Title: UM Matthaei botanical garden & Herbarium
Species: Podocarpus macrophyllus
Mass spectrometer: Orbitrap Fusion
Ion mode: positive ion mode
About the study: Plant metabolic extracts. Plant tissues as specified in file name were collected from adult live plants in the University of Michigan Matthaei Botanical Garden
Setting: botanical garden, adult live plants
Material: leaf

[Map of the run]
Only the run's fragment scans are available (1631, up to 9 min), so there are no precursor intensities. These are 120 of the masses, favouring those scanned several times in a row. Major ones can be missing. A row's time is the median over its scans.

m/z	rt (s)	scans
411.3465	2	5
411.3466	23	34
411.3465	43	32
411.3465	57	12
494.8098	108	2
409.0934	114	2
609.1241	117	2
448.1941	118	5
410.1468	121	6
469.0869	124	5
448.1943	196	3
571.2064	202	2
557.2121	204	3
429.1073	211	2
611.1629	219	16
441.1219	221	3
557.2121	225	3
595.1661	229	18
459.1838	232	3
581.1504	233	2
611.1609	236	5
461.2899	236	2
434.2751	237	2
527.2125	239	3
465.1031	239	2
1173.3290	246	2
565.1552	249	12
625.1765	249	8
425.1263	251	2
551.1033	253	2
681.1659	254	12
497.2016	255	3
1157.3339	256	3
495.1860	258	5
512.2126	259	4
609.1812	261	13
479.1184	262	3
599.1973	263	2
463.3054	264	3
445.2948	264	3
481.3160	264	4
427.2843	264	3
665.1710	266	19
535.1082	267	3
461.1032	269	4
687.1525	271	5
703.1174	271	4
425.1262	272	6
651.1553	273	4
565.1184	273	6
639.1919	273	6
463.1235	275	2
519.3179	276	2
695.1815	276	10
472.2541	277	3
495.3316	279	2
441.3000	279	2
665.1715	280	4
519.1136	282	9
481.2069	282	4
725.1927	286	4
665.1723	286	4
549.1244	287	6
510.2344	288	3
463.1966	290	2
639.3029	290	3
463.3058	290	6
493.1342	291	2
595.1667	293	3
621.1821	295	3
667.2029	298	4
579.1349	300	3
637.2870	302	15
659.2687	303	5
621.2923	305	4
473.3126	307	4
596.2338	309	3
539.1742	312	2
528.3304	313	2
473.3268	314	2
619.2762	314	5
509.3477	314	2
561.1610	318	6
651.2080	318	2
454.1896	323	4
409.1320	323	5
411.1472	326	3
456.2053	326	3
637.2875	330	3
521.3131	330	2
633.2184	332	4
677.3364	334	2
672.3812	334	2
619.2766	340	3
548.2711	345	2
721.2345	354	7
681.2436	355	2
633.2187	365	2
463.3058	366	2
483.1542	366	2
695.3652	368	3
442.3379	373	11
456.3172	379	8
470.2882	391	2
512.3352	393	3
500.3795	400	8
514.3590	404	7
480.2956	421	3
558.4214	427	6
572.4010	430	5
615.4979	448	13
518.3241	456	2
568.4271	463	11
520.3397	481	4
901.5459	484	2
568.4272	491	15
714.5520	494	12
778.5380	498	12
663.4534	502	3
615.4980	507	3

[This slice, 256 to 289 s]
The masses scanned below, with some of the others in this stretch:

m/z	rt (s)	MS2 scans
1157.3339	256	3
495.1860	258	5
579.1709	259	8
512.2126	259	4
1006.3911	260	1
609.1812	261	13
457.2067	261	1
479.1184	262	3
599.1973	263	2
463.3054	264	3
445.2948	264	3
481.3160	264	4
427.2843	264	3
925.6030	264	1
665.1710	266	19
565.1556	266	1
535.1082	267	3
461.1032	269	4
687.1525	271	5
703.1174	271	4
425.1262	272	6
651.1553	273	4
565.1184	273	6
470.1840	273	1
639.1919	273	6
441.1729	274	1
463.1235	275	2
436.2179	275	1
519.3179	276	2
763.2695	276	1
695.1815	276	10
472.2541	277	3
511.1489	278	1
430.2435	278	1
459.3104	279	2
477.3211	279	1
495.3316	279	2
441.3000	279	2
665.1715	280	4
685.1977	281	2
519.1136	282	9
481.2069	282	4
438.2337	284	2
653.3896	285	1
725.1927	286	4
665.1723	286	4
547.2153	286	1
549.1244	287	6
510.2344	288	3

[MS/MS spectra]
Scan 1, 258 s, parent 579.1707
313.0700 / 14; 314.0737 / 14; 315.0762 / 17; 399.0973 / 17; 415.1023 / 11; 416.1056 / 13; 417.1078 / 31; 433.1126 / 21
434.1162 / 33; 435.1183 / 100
Composition C27H31O14+; not identified further. Much of the strong signal is not assigned to this ion.

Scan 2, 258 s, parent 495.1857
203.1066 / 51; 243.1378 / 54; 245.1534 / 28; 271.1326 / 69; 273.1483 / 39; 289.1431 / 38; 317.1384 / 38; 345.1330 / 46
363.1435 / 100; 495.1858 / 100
Likely formula C24H30O11 ([M+H]+, ion C24H31O11+).
Peak assignments: 203.1066 C13H15O2+; 243.1378 C16H19O2+; 245.1534 C16H21O2+; 271.1326 C17H19O3+; 273.1483 C17H21O3+; 289.1431 C17H21O4+; 317.1384 C18H21O5+; 345.1330 C19H21O6+; 363.1435 C19H23O7+; 495.1858 C24H31O11+ precursor
Chance of each structure for C24H30O11 [M+H]+: CC(C)c1oc(=O)cc2c1C(OC1OCC(O)C(O)C1O)C1OC(=O)C3(C)C(O)C4OC4C2(C)C13 0.35; something else 0.65

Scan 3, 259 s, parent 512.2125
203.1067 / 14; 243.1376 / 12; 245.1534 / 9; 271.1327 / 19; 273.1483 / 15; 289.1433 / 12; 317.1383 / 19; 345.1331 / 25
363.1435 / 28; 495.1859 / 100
Appears at about the same time as scan 2, and the two masses fit one molecule, C24H30O11, as [M+H]+ there and [M+NH4]+ here. So this ion is probably C24H34NO11+.
Peak assignments: 203.1067 C13H15O2+; 243.1376 C16H19O2+; 245.1534 C16H21O2+; 271.1327 C17H19O3+; 273.1483 C17H21O3+; 289.1433 C17H21O4+; 317.1383 C18H21O5+; 345.1331 C19H21O6+; 363.1435 C19H23O7+; 495.1859 C24H31O11+ (NH3 lost)
Chance of each structure for C24H30O11 [M+NH4]+: CC(C)c1oc(=O)cc2c1C(OC1OCC(O)C(O)C1O)C1OC(=O)C3(C)C(O)C4OC4C2(C)C13 0.32; CC(C)c1oc(=O)cc2c1C(OC1OCC(O)(CO)C1O)C1OC(=O)C3(C)C(O)C4OC4C2(C)C13 (in silico) 0.04; something else 0.64

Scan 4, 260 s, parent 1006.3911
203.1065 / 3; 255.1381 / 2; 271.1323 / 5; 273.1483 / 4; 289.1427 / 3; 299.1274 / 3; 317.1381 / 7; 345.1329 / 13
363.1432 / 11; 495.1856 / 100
Appears at about the same time as scan 2, and the two masses fit one molecule, C24H30O11, as [M+H]+ there and [2M+NH4]+ here. That would make the ion C48H64NO22+.
Peak assignments: 271.1323 C17H19O3+; 273.1483 C17H21O3+; 317.1381 C18H21O5+; 345.1329 C19H21O6+; 495.1856 C24H31O11+

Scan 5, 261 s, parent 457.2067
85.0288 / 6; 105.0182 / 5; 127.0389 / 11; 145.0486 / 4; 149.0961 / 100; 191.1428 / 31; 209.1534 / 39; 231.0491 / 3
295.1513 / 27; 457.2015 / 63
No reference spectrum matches. No confident formula. Fragments with one fitting formula: 149.0961 C10H13O+, 127.0389 C6H7O3+, 85.0288 C4H5O2+.

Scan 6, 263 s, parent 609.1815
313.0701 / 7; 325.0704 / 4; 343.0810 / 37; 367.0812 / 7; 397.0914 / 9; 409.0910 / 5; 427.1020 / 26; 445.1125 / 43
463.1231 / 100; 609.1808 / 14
Tentatively COc1cc(-c2cc(=O)c3c(O)c(C4OC(CO)C(O)C(O)C4OC4OC(C)C(O)C(O)C4O)c(O)cc3o2)ccc1O or a related isomer (C28H32O15, [M+H]+).
Peak assignments: 313.0701 C17H13O6+; 325.0704 C18H13O6+; 343.0810 C18H15O7+; 367.0812 C20H15O7+; 397.0914 C21H17O8+; 427.1020 C22H19O9+; 445.1125 C22H21O10+; 463.1231 C22H23O11+; 609.1808 C28H33O15+ precursor

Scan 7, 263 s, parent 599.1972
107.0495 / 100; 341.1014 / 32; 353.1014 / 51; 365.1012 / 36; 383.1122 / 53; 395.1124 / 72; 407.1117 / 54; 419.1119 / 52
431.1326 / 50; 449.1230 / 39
Likely Phloretin + C-Hex, C-Hex, O=C(CCc1ccc(O)cc1)c1c(O)c(C2OC(CO)C(O)C(O)C2O)c(O)c(C2OC(CO)C(O)C(O)C2O)c1O (C27H34O15, [M+H]+).

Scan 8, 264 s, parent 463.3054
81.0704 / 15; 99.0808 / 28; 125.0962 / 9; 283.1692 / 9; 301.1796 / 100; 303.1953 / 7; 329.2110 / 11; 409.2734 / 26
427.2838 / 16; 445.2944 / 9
Composition C27H43O6+; not identified further.
Peak assignments: 81.0704 C6H9+; 99.0808 C6H11O+; 125.0962 C8H13O+; 301.1796 C19H25O3+; 303.1953 C19H27O3+; 329.2110 C21H29O3+; 409.2734 C27H37O3+ (3 H2O lost); 427.2838 C27H39O4+ (2 H2O lost); 445.2944 C27H41O5+ (H2O lost)

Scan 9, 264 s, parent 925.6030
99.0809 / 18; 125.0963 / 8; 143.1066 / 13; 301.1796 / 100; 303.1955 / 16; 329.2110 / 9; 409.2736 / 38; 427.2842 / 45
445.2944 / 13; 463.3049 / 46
Composition C54H85O12+; not identified further. Class: Steroids and steroid derivatives.
Peak assignments: 99.0809 C6H11O+; 125.0963 C8H13O+; 143.1066 C8H15O2+; 301.1796 C19H25O3+; 303.1955 C19H27O3+; 329.2110 C21H29O3+; 409.2736 C27H37O3+; 427.2842 C27H39O4+; 445.2944 C27H41O5+; 463.3049 C27H43O6+
Chance of each structure for C27H42O6 [2M+H]+: CC(C)(O)CCC(O)C(C)(O)C1CCC2C3=CC(=O)C4CC(O)C(O)CC4(C)C3=CCC21C 0.19; shidasterone, CC1(C)CCC(C(C)(O)C2CCC3(O)C4=CC(=O)C5CC(O)C(O)CC5(C)C4CCC23C)O1 0.09; CC(C)(O)CCC(O)C(C)(O)C1CCC2(O)C3=CC(=O)C4CC=C(O)CC4(C)C3CCC12C 0.07; something else 0.65

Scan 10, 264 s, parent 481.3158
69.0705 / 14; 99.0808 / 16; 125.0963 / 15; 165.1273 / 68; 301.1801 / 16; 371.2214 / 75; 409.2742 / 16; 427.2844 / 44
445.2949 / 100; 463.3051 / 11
Putatively Ecdysterone (C27H44O7, [M+H]+): CC(C)(O)CCC(O)C(C)(O)C1CCC2(O)C3=CC(=O)C4CC(O)C(O)CC4(C)C3CCC12C The spectrum does not separate it from CC(C)(O)CCC(O)C(C)(O)C1CCC2(O)C3=C(CCC12C)C1(C)CC(O)C(O)CC1C(=O)C3.
Peak assignments: 69.0705 C5H9+; 99.0808 C6H11O+; 125.0963 C8H13O+; 165.1273 C11H17O+; 409.2742 C27H37O3+; 427.2844 C27H39O4+ (3 H2O lost); 445.2949 C27H41O5+ (2 H2O lost); 463.3051 C27H43O6+ (H2O lost)

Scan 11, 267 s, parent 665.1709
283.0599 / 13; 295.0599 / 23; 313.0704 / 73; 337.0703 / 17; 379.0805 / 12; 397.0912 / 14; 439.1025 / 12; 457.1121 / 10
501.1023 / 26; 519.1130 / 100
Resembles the [M+H]+ spectrum of isovitexin 2''-O-rhamnoside (CC1OC(OC2C(c3c(O)cc4oc(-c5ccc(O)cc5)cc(=O)c4c3O)OC(CO)C(O)C2O)C(O)C(O)C1O, m/z 579.1708); the precursor differs by +C3H2O3. Ion C30H33O17+, neutral C30H32O17. Treat the relationship as a lead only.
Peak assignments: 283.0599 C16H11O5+; 295.0599 C17H11O5+; 313.0704 C17H13O6+; 337.0703 C19H13O6+; 397.0912 C21H17O8+; 501.1023 C24H21O12+; 519.1130 C24H23O13+

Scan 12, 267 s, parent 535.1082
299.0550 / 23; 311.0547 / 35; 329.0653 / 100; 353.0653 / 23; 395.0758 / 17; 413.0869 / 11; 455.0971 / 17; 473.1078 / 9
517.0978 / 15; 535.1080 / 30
Tentatively O=C(O)CC(=O)OC1C(c2c(O)cc(O)c3c(=O)cc(-c4ccc(O)c(O)c4)oc23)OC(CO)C(O)C1O or a related isomer (C24H22O14, [M+H]+).
Peak assignments: 299.0550 C16H11O6+; 311.0547 C17H11O6+; 329.0653 C17H13O7+; 353.0653 C19H13O7+; 395.0758 C21H15O8+; 413.0869 C21H17O9+; 455.0971 C23H19O10+ (CH4O4 lost); 473.1078 C23H21O11+ (CH2O3 lost); 517.0978 C24H21O13+ (H2O lost); 535.1080 C24H23O14+ precursor
Chance of each structure for C24H22O14 [M+H]+: O=C(O)CC(=O)OC1C(c2c(O)cc(O)c3c(=O)cc(-c4ccc(O)c(O)c4)oc23)OC(CO)C(O)C1O 0.35; O=C(O)CC(=O)OCC1OC(c2c(O)cc3oc(-c4ccc(O)c(O)c4)cc(=O)c3c2O)C(O)C(O)C1O 0.10; O=C(O)CC(=O)OC1C(c2c(O)cc3oc(-c4ccc(O)c(O)c4)cc(=O)c3c2O)OC(CO)C(O)C1O (in silico) 0.03; something else 0.52

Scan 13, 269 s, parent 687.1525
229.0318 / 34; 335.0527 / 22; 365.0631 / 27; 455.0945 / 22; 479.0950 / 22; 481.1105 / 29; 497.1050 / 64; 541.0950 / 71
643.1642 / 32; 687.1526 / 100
Comes out with scan 11, and together they fit one molecule, C30H32O17, as [M+H]+ there and [M+Na]+ here. The ion is then C30H32NaO17+.
Peak assignments: 229.0318 C7H10NaO7+; 335.0527 C17H12NaO6+; 365.0631 C18H14NaO7+; 455.0945 C21H20NaO10+; 479.0950 C23H20NaO10+; 481.1105 C23H22NaO10+; 497.1050 C23H22NaO11+; 541.0950 C24H22NaO13+; 643.1642 C29H32NaO15+ (CO2 lost); 687.1526 C30H32NaO17+ precursor

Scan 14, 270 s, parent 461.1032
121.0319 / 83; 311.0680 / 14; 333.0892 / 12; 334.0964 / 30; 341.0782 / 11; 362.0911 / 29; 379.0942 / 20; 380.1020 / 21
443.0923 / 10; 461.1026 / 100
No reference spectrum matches. Ranked ion formulas (unconfirmed): C24H22NaO6S+ 0.13. Mass differences fit H2O to 443.0923.

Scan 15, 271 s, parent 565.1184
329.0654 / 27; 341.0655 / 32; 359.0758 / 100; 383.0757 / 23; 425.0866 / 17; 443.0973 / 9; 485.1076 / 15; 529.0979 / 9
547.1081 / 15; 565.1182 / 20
Likely formula C25H24O15 ([M+H]+, ion C25H25O15+).
Peak assignments: 329.0654 C17H13O7+; 341.0655 C18H13O7+; 359.0758 C18H15O8+; 383.0757 C20H15O8+; 425.0866 C22H17O9+; 443.0973 C22H19O10+; 485.1076 C24H21O11+ (CH4O4 lost); 529.0979 C25H21O13+ (2 H2O lost); 547.1081 C25H23O14+ (H2O lost); 565.1182 C25H25O15+ precursor

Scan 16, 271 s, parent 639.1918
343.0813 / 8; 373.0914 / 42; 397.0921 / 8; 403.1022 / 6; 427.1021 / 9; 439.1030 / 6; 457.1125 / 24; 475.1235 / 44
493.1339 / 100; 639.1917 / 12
Likely formula C29H34O16 ([M+H]+, ion C29H35O16+). Class: Flavonoids.
Peak assignments: 343.0813 C18H15O7+; 373.0914 C19H17O8+; 397.0921 C21H17O8+; 403.1022 C20H19O9+; 427.1021 C22H19O9+; 457.1125 C23H21O10+; 475.1235 C23H23O11+; 493.1339 C23H25O12+; 639.1917 C29H35O16+ precursor

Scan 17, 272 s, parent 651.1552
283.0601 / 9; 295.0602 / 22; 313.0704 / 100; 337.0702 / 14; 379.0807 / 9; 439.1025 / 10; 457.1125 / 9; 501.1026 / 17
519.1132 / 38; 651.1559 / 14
[M+H]+ of C29H30O17; probably Vitexin 6''-O-malonyl 2''-O-xyloside, O=C(O)CC(=O)OCC1OC(c2c(O)cc(O)c3c(=O)cc(-c4ccc(O)cc4)oc23)C(OC2OCC(O)C(O)C2O)C(O)C1O or a near isomer.
Peak assignments: 283.0601 C16H11O5+; 295.0602 C17H11O5+; 313.0704 C17H13O6+; 337.0702 C19H13O6+; 379.0807 C21H15O7+; 439.1025 C23H19O9+; 457.1125 C23H21O10+; 501.1026 C24H21O12+; 519.1132 C24H23O13+; 651.1559 C29H31O17+ precursor

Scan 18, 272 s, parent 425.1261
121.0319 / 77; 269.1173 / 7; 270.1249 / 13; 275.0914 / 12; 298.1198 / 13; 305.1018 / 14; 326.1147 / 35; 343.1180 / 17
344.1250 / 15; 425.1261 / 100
Tentatively C[S+]([O-])CC(C)(O)C1OC(=O)C=C2C3(C)C4OC4CC4(C)C(=O)OC(C43)C3OC231 or a related isomer (C20H24O8S, [M+H]+).
Peak assignments: 121.0319 C4H9O2S+; 269.1173 C17H17O3+; 270.1249 C17H18O3+•; 275.0914 C15H15O5+; 298.1198 C18H18O4+•; 305.1018 C16H17O6+; 326.1147 C19H18O5+•; 343.1180 C19H19O6+; 344.1250 C19H20O6+•; 425.1261 C20H25O8S+ precursor

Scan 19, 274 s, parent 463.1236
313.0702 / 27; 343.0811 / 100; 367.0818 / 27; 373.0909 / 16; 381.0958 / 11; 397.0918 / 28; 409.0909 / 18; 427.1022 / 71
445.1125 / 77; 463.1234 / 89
Composition C22H23O11+; not identified further. Class: Flavonoids.
Peak assignments: 313.0702 C17H13O6+; 343.0811 C18H15O7+; 367.0818 C20H15O7+; 397.0918 C21H17O8+; 427.1022 C22H19O9+ (2 H2O lost); 445.1125 C22H21O10+ (H2O lost); 463.1234 C22H23O11+ precursor

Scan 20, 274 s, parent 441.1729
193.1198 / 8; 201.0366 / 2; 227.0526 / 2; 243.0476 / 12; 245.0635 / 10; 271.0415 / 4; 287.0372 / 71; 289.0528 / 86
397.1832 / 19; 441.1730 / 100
Likely formula C19H30O10 ([M+Na]+, ion C19H30NaO10+).
Peak assignments: 193.1198 C10H18NaO2+; 243.0476 C8H12NaO7+; 245.0635 C8H14NaO7+; 287.0372 C9H12NaO9+; 289.0528 C9H14NaO9+; 397.1832 C18H30NaO8+ (CO2 lost); 441.1730 C19H30NaO10+ precursor

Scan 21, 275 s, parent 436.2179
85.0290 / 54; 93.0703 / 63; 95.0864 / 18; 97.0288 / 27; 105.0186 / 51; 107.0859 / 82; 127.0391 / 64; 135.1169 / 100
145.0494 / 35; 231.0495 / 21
Elutes with scan 20, and together they fit one molecule, C19H30O10, as [M+Na]+ there and [M+NH4]+ here. That would make the ion C19H34NO10+.
Peak assignments: 85.0290 C4H5O2+; 93.0703 C7H9+; 95.0864 C7H11+; 97.0288 C5H5O2+; 105.0186 C3H5O4+; 107.0859 C8H11+; 127.0391 C6H7O3+; 135.1169 C10H15+; 145.0494 C6H9O4+; 231.0495 C9H11O7+
Chance of each structure for C19H30O10 [M+NH4]+: CC(C)C1=CC(OC2OC(COC(=O)CC(=O)O)C(O)C(O)C2O)C(C)(O)CC1 0.11; CC(C)C1=C(OC2OC(COC(=O)CC(=O)O)C(O)C(O)C2O)CC(C)(O)CC1 0.04; something else 0.85

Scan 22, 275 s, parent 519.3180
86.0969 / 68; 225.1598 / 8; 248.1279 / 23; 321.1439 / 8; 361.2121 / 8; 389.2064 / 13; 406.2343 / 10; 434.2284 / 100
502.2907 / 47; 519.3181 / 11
Likely formula C27H42N4O6 ([M+H]+, ion C27H43N4O6+). Class: Carboxylic acids and derivatives.
Peak assignments: 86.0969 C5H12N+; 225.1598 C12H21N2O2+; 248.1279 C14H18NO3+; 361.2121 C20H29N2O4+; 406.2343 C21H32N3O5+; 434.2284 C22H32N3O6+ (C5H11N lost); 502.2907 C27H40N3O6+ (NH3 lost); 519.3181 C27H43N4O6+ precursor

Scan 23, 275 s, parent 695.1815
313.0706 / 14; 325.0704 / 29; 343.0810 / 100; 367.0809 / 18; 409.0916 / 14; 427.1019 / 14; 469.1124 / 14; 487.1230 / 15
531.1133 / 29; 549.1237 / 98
Likely formula C31H34O18 ([M+H]+, ion C31H35O18+). Class: Flavonoids.
Peak assignments: 313.0706 C17H13O6+; 325.0704 C18H13O6+; 343.0810 C18H15O7+; 367.0809 C20H15O7+; 409.0916 C22H17O8+; 427.1019 C22H19O9+; 469.1124 C24H21O10+; 487.1230 C24H23O11+; 531.1133 C25H23O13+; 549.1237 C25H25O14+

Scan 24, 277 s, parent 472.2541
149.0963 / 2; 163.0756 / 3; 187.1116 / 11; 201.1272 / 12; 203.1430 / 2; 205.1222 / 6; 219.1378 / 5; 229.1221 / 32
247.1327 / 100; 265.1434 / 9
Likely formula C23H34O9 ([M+NH4]+, ion C23H38NO9+).
Peak assignments: 187.1116 C13H15O+; 201.1272 C14H17O+; 205.1222 C13H17O2+; 219.1378 C14H19O2+; 229.1221 C15H17O2+; 247.1327 C15H19O3+; 265.1434 C15H21O4+

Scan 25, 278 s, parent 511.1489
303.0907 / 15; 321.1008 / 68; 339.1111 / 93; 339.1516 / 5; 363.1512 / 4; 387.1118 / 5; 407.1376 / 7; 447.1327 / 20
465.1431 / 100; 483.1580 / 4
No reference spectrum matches. Ranked ion formulas (unconfirmed): C20H31O13S+ 0.16. Mass differences fit CH2O2 to 465.1431, CH2O2 + H2O to 447.1327.

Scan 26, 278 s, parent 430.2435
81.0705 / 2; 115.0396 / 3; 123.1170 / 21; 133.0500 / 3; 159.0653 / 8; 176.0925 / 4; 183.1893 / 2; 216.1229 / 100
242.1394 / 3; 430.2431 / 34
Likely COC(=O)CCC(=O)OCCN1C(C)(C)CC(OC(=O)CCC(=O)OC)CC1(C)C (C21H35NO8, [M+H]+).
Peak assignments: 123.1170 C9H15+; 159.0653 C7H11O4+ (*CCOC(=O)CCC(=O)OC); 176.0925 C7H14NO4+; 216.1229 C10H18NO4+; 430.2431 C21H36NO8+ precursor
Chance of each structure for C21H35NO8 [M+H]+: COC(=O)CCC(=O)OCCN1C(C)(C)CC(OC(=O)CCC(=O)OC)CC1(C)C 0.76; something else 0.24

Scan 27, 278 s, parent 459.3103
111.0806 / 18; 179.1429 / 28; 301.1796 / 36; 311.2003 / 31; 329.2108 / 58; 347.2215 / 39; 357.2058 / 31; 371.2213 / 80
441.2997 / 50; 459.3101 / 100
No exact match. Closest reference: Ecdysterone, CC(C)(O)CCC(O)C(C)(O)C1CCC2(O)C3=CC(=O)C4CC(O)C(O)CC4(C)C3CCC12C ([M+H-2H2O]+ 445.2949), shifted by +14.0157 (+CH2). That gives C28H43O5+. Treat the relationship as a lead only.
Peak assignments: 111.0806 C7H11O+; 179.1429 C12H19O+; 301.1796 C19H25O3+; 311.2003 C21H27O2+; 329.2108 C21H29O3+; 347.2215 C21H31O4+; 357.2058 C22H29O4+; 371.2213 C23H31O4+ (C5H12O lost); 441.2997 C28H41O4+ (H2O lost); 459.3101 C28H43O5+ precursor

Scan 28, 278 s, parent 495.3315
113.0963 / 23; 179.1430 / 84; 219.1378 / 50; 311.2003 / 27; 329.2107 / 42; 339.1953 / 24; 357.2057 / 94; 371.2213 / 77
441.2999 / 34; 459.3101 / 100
Tentatively CC(CC(O)C(C)(O)C1CCC2(O)C3=C(CCC12C)C1(C)CC(O)C(O)CC1C(=O)C3)C(C)(C)O (C28H46O7, [M+H]+). Class: Steroids and steroid derivatives.
Peak assignments: 113.0963 C7H13O+; 179.1430 C12H19O+; 219.1378 C14H19O2+; 441.2999 C28H41O4+ (3 H2O lost); 459.3101 C28H43O5+ (2 H2O lost)
Chance of each structure for C28H46O7 [M+H]+: CC(CC(O)C(C)(O)C1CCC2(O)C3=C(CCC12C)C1(C)CC(O)C(O)CC1C(=O)C3)C(C)(C)O 0.57; Panuosterone, CC(C)C(C)(O)CC(O)C(C)(O)C1CCC2(O)C3=CC(=O)C4CC(O)C(O)CC4(C)C3CCC12C 0.20; makisterone B, CC(CO)C(C)CC(O)C(C)(O)C1CCC2(O)C3=CC(=O)C4CC(O)C(O)CC4(C)C3CCC12C 0.09; CC(CO)CC(C)C(O)C(C)(O)C1CCC2(O)C3=CC(=O)C4CC(O)C(O)CC4(C)C3CCC12C 0.04; something else 0.10

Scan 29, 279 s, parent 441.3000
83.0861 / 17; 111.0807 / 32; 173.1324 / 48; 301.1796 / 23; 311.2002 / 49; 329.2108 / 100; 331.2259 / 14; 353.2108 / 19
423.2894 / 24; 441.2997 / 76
Composition C28H41O4+; not identified further.
Peak assignments: 83.0861 C6H11+; 111.0807 C7H11O+; 173.1324 C13H17+; 301.1796 C19H25O3+; 311.2002 C21H27O2+; 329.2108 C21H29O3+; 353.2108 C23H29O3+ (C5H12O lost); 423.2894 C28H39O3+ (H2O lost); 441.2997 C28H41O4+ precursor

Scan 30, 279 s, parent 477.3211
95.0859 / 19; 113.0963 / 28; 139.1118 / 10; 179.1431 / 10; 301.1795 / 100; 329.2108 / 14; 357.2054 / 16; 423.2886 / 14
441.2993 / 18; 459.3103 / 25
Comes out with scan 28, and together they fit one molecule, C28H46O7, as [M+H]+ there and [M+H-H2O]+ here. Without that clue: C28H46O7, seen as [M+H-H2O]+. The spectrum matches Makisteron-A, C1=C2C(CCC3(C)C(C(C)(O)C(O)CC(C)C(C)(C)O)CCC23O)C2(C)CC(O)C(O)CC2C1=O (MSI level 2).
Peak assignments: 95.0859 C7H11+; 113.0963 C7H13O+; 139.1118 C9H15O+; 301.1795 C19H25O3+; 329.2108 C21H29O3+; 441.2993 C28H41O4+ (2 H2O lost)

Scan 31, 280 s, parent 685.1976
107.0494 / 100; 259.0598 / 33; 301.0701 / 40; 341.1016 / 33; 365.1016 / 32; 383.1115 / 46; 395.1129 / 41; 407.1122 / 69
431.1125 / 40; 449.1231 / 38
Likely formula C30H36O18 ([M+H]+, ion C30H37O18+).
Peak assignments: 107.0494 C7H7O+; 259.0598 C14H11O5+; 301.0701 C16H13O6+; 341.1016 C19H17O6+; 365.1016 C21H17O6+; 395.1129 C22H19O7+
Chance of each structure for C30H36O18 [M+H]+: O=C(O)CC(=O)OCC1OC(c2c(O)c(C(=O)CCc3ccc(O)cc3)c(O)c(C3OC(CO)C(O)C(O)C3O)c2O)C(O)C(O)C1O (in silico) 0.11; something else 0.89

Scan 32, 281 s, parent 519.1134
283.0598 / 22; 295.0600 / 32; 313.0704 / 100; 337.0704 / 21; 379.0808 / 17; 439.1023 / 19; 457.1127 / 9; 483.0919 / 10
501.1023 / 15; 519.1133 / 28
Composition C24H23O13+; not identified further.
Peak assignments: 283.0598 C16H11O5+; 295.0600 C17H11O5+; 313.0704 C17H13O6+; 337.0704 C19H13O6+; 379.0808 C21H15O7+; 439.1023 C23H19O9+ (CH4O4 lost); 457.1127 C23H21O10+ (CH2O3 lost); 483.0919 C24H19O11+ (2 H2O lost); 501.1023 C24H21O12+ (H2O lost); 519.1133 C24H23O13+ precursor

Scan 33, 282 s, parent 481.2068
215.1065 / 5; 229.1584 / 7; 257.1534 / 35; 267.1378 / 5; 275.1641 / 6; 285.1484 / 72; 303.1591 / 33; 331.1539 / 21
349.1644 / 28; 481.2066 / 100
Likely formula C24H32O10 ([M+H]+, ion C24H33O10+).
Peak assignments: 215.1065 C14H15O2+; 229.1584 C16H21O+; 257.1534 C17H21O2+; 267.1378 C18H19O2+; 275.1641 C17H23O3+; 285.1484 C18H21O3+; 303.1591 C18H23O4+; 331.1539 C19H23O5+; 349.1644 C19H25O6+; 481.2066 C24H33O10+ precursor
Chance of each structure for C24H32O10 [M+H]+: CC(C)c1oc(=O)cc2c1C(OC1OCC(O)C(O)C1O)C1OC(=O)C3(C)CCC(O)C2(C)C13 (in silico) 0.11; something else 0.89

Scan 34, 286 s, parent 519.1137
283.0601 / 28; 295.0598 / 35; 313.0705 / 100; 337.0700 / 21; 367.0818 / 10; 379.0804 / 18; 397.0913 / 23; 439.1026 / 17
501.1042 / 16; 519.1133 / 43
Composition C24H23O13+; not identified further.
Peak assignments: 283.0601 C16H11O5+; 295.0598 C17H11O5+; 313.0705 C17H13O6+; 367.0818 C20H15O7+; 397.0913 C21H17O8+; 439.1026 C23H19O9+ (CH4O4 lost); 501.1042 C24H21O12+ (H2O lost); 519.1133 C24H23O13+ precursor

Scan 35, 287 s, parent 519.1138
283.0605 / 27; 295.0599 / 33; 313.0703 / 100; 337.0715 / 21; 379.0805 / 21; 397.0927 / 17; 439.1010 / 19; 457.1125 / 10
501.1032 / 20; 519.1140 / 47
Likely formula C24H22O13 ([M+H]+, ion C24H23O13+).
Peak assignments: 283.0605 C16H11O5+; 295.0599 C17H11O5+; 313.0703 C17H13O6+; 337.0715 C19H13O6+; 397.0927 C21H17O8+; 457.1125 C23H21O10+ (CH2O3 lost); 501.1032 C24H21O12+ (H2O lost); 519.1140 C24H23O13+ precursor

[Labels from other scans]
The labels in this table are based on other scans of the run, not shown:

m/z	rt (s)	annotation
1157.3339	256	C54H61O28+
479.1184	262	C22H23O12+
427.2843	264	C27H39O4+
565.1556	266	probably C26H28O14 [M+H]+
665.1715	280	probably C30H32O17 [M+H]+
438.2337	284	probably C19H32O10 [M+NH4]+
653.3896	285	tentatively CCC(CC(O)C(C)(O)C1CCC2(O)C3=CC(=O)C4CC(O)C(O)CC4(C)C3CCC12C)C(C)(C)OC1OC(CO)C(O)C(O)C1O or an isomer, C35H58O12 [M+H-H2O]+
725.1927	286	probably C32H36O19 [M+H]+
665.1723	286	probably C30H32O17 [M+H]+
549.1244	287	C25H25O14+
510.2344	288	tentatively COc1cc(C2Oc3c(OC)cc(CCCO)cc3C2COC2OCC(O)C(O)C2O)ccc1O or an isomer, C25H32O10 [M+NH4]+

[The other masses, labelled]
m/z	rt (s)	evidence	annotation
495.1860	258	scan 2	probably C24H30O11 [M+H]+
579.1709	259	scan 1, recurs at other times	probably C27H31O14+ (the spectrum may be mixed) (perhaps background, or a peak's tail)
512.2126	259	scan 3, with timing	probably [M+NH4]+ of the molecule that gives 495.1860 (C24H30O11)
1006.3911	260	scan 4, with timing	probably [2M+NH4]+ of the molecule that gives 495.1860 (C24H30O11)
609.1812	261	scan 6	tentatively COc1cc(-c2cc(=O)c3c(O)c(C4OC(CO)C(O)C(O)C4OC4OC(C)C(O)C(O)C4O)c(O)cc3o2)ccc1O or an isomer, C28H32O15 [M+H]+
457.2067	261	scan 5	unassigned
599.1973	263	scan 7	likely Phloretin + C-Hex, C-Hex, C27H34O15 [M+H]+
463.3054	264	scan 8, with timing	probably [M+H-H2O]+ of the molecule that gives 481.3160 (putatively Ecdysterone or an isomer)
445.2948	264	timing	probably [M+H-2H2O]+ of the molecule that gives 481.3160 (putatively Ecdysterone or an isomer)
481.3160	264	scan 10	putatively Ecdysterone or an isomer, C27H44O7 [M+H]+
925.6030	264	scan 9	C54H85O12+
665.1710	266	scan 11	probably C30H32O17 [M+H]+
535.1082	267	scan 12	tentatively O=C(O)CC(=O)OC1C(c2c(O)cc(O)c3c(=O)cc(-c4ccc(O)c(O)c4)oc23)OC(CO)C(O)C1O or an isomer, C24H22O14 [M+H]+
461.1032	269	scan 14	unassigned
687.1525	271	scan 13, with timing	probably [M+Na]+ of the molecule that gives 665.1710 (C30H32O17)
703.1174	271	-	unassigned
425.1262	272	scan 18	tentatively C[S+]([O-])CC(C)(O)C1OC(=O)C=C2C3(C)C4OC4CC4(C)C(=O)OC(C43)C3OC231 or an isomer, C20H24O8S [M+H]+
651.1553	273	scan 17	likely Vitexin 6''-O-malonyl 2''-O-xyloside or an isomer, C29H30O17 [M+H]+
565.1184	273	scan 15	probably C25H24O15 [M+H]+
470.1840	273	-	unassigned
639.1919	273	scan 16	probably C29H34O16 [M+H]+
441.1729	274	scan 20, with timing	probably [M+Na]+ of the molecule that gives 436.2179 (C19H30O10)
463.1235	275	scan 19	C22H23O11+
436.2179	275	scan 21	probably C19H30O10 [M+NH4]+
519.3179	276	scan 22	probably C27H42N4O6 [M+H]+
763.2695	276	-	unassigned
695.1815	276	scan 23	probably C31H34O18 [M+H]+
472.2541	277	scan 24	probably C23H34O9 [M+NH4]+
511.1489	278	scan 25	unassigned
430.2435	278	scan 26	likely COC(=O)CCC(=O)OCCN1C(C)(C)CC(OC(=O)CCC(=O)OC)CC1(C)C, C21H35NO8 [M+H]+, usually a lab contaminant
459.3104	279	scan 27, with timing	probably [M+H-2H2O]+ of the molecule that gives 477.3211 (putatively Makisteron-A)
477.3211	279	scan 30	putatively Makisteron-A, C28H46O7 [M+H-H2O]+
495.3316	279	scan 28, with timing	tentatively CC(CC(O)C(C)(O)C1CCC2(O)C3=C(CCC12C)C1(C)CC(O)C(O)CC1C(=O)C3)C(C)(C)O, C28H46O7 [M+H]+, though it may just be [M+H]+ of the molecule that gives 477.3211 (putatively Makisteron-A)
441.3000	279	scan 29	C28H41O4+
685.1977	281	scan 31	probably C30H36O18 [M+H]+
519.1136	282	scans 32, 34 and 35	probably C24H22O13 [M+H]+
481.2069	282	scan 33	probably C24H32O10 [M+H]+
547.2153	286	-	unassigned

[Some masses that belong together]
- At 258 s, 3 masses probably come from one molecule, C24H30O11: 495.1860 [M+H]+, 512.2126 [M+NH4]+ and 1006.3911 [2M+NH4]+.
- At 264 s, 3 masses probably come from one molecule, putatively Ecdysterone or an isomer (C27H44O7): 481.3160 [M+H]+, 463.3054 [M+H-H2O]+ and 445.2948 [M+H-2H2O]+.
- At 266 s, 2 masses probably come from one molecule, C30H32O17: 665.1710 [M+H]+ and 687.1525 [M+Na]+.
- At 275 s, 2 masses probably come from one molecule, C19H30O10: 436.2179 [M+NH4]+ and 441.1729 [M+Na]+.
- At 279 s, 2 masses probably come from one molecule, putatively Makisteron-A (C28H46O7): 477.3211 [M+H-H2O]+ and 459.3104 [M+H-2H2O]+.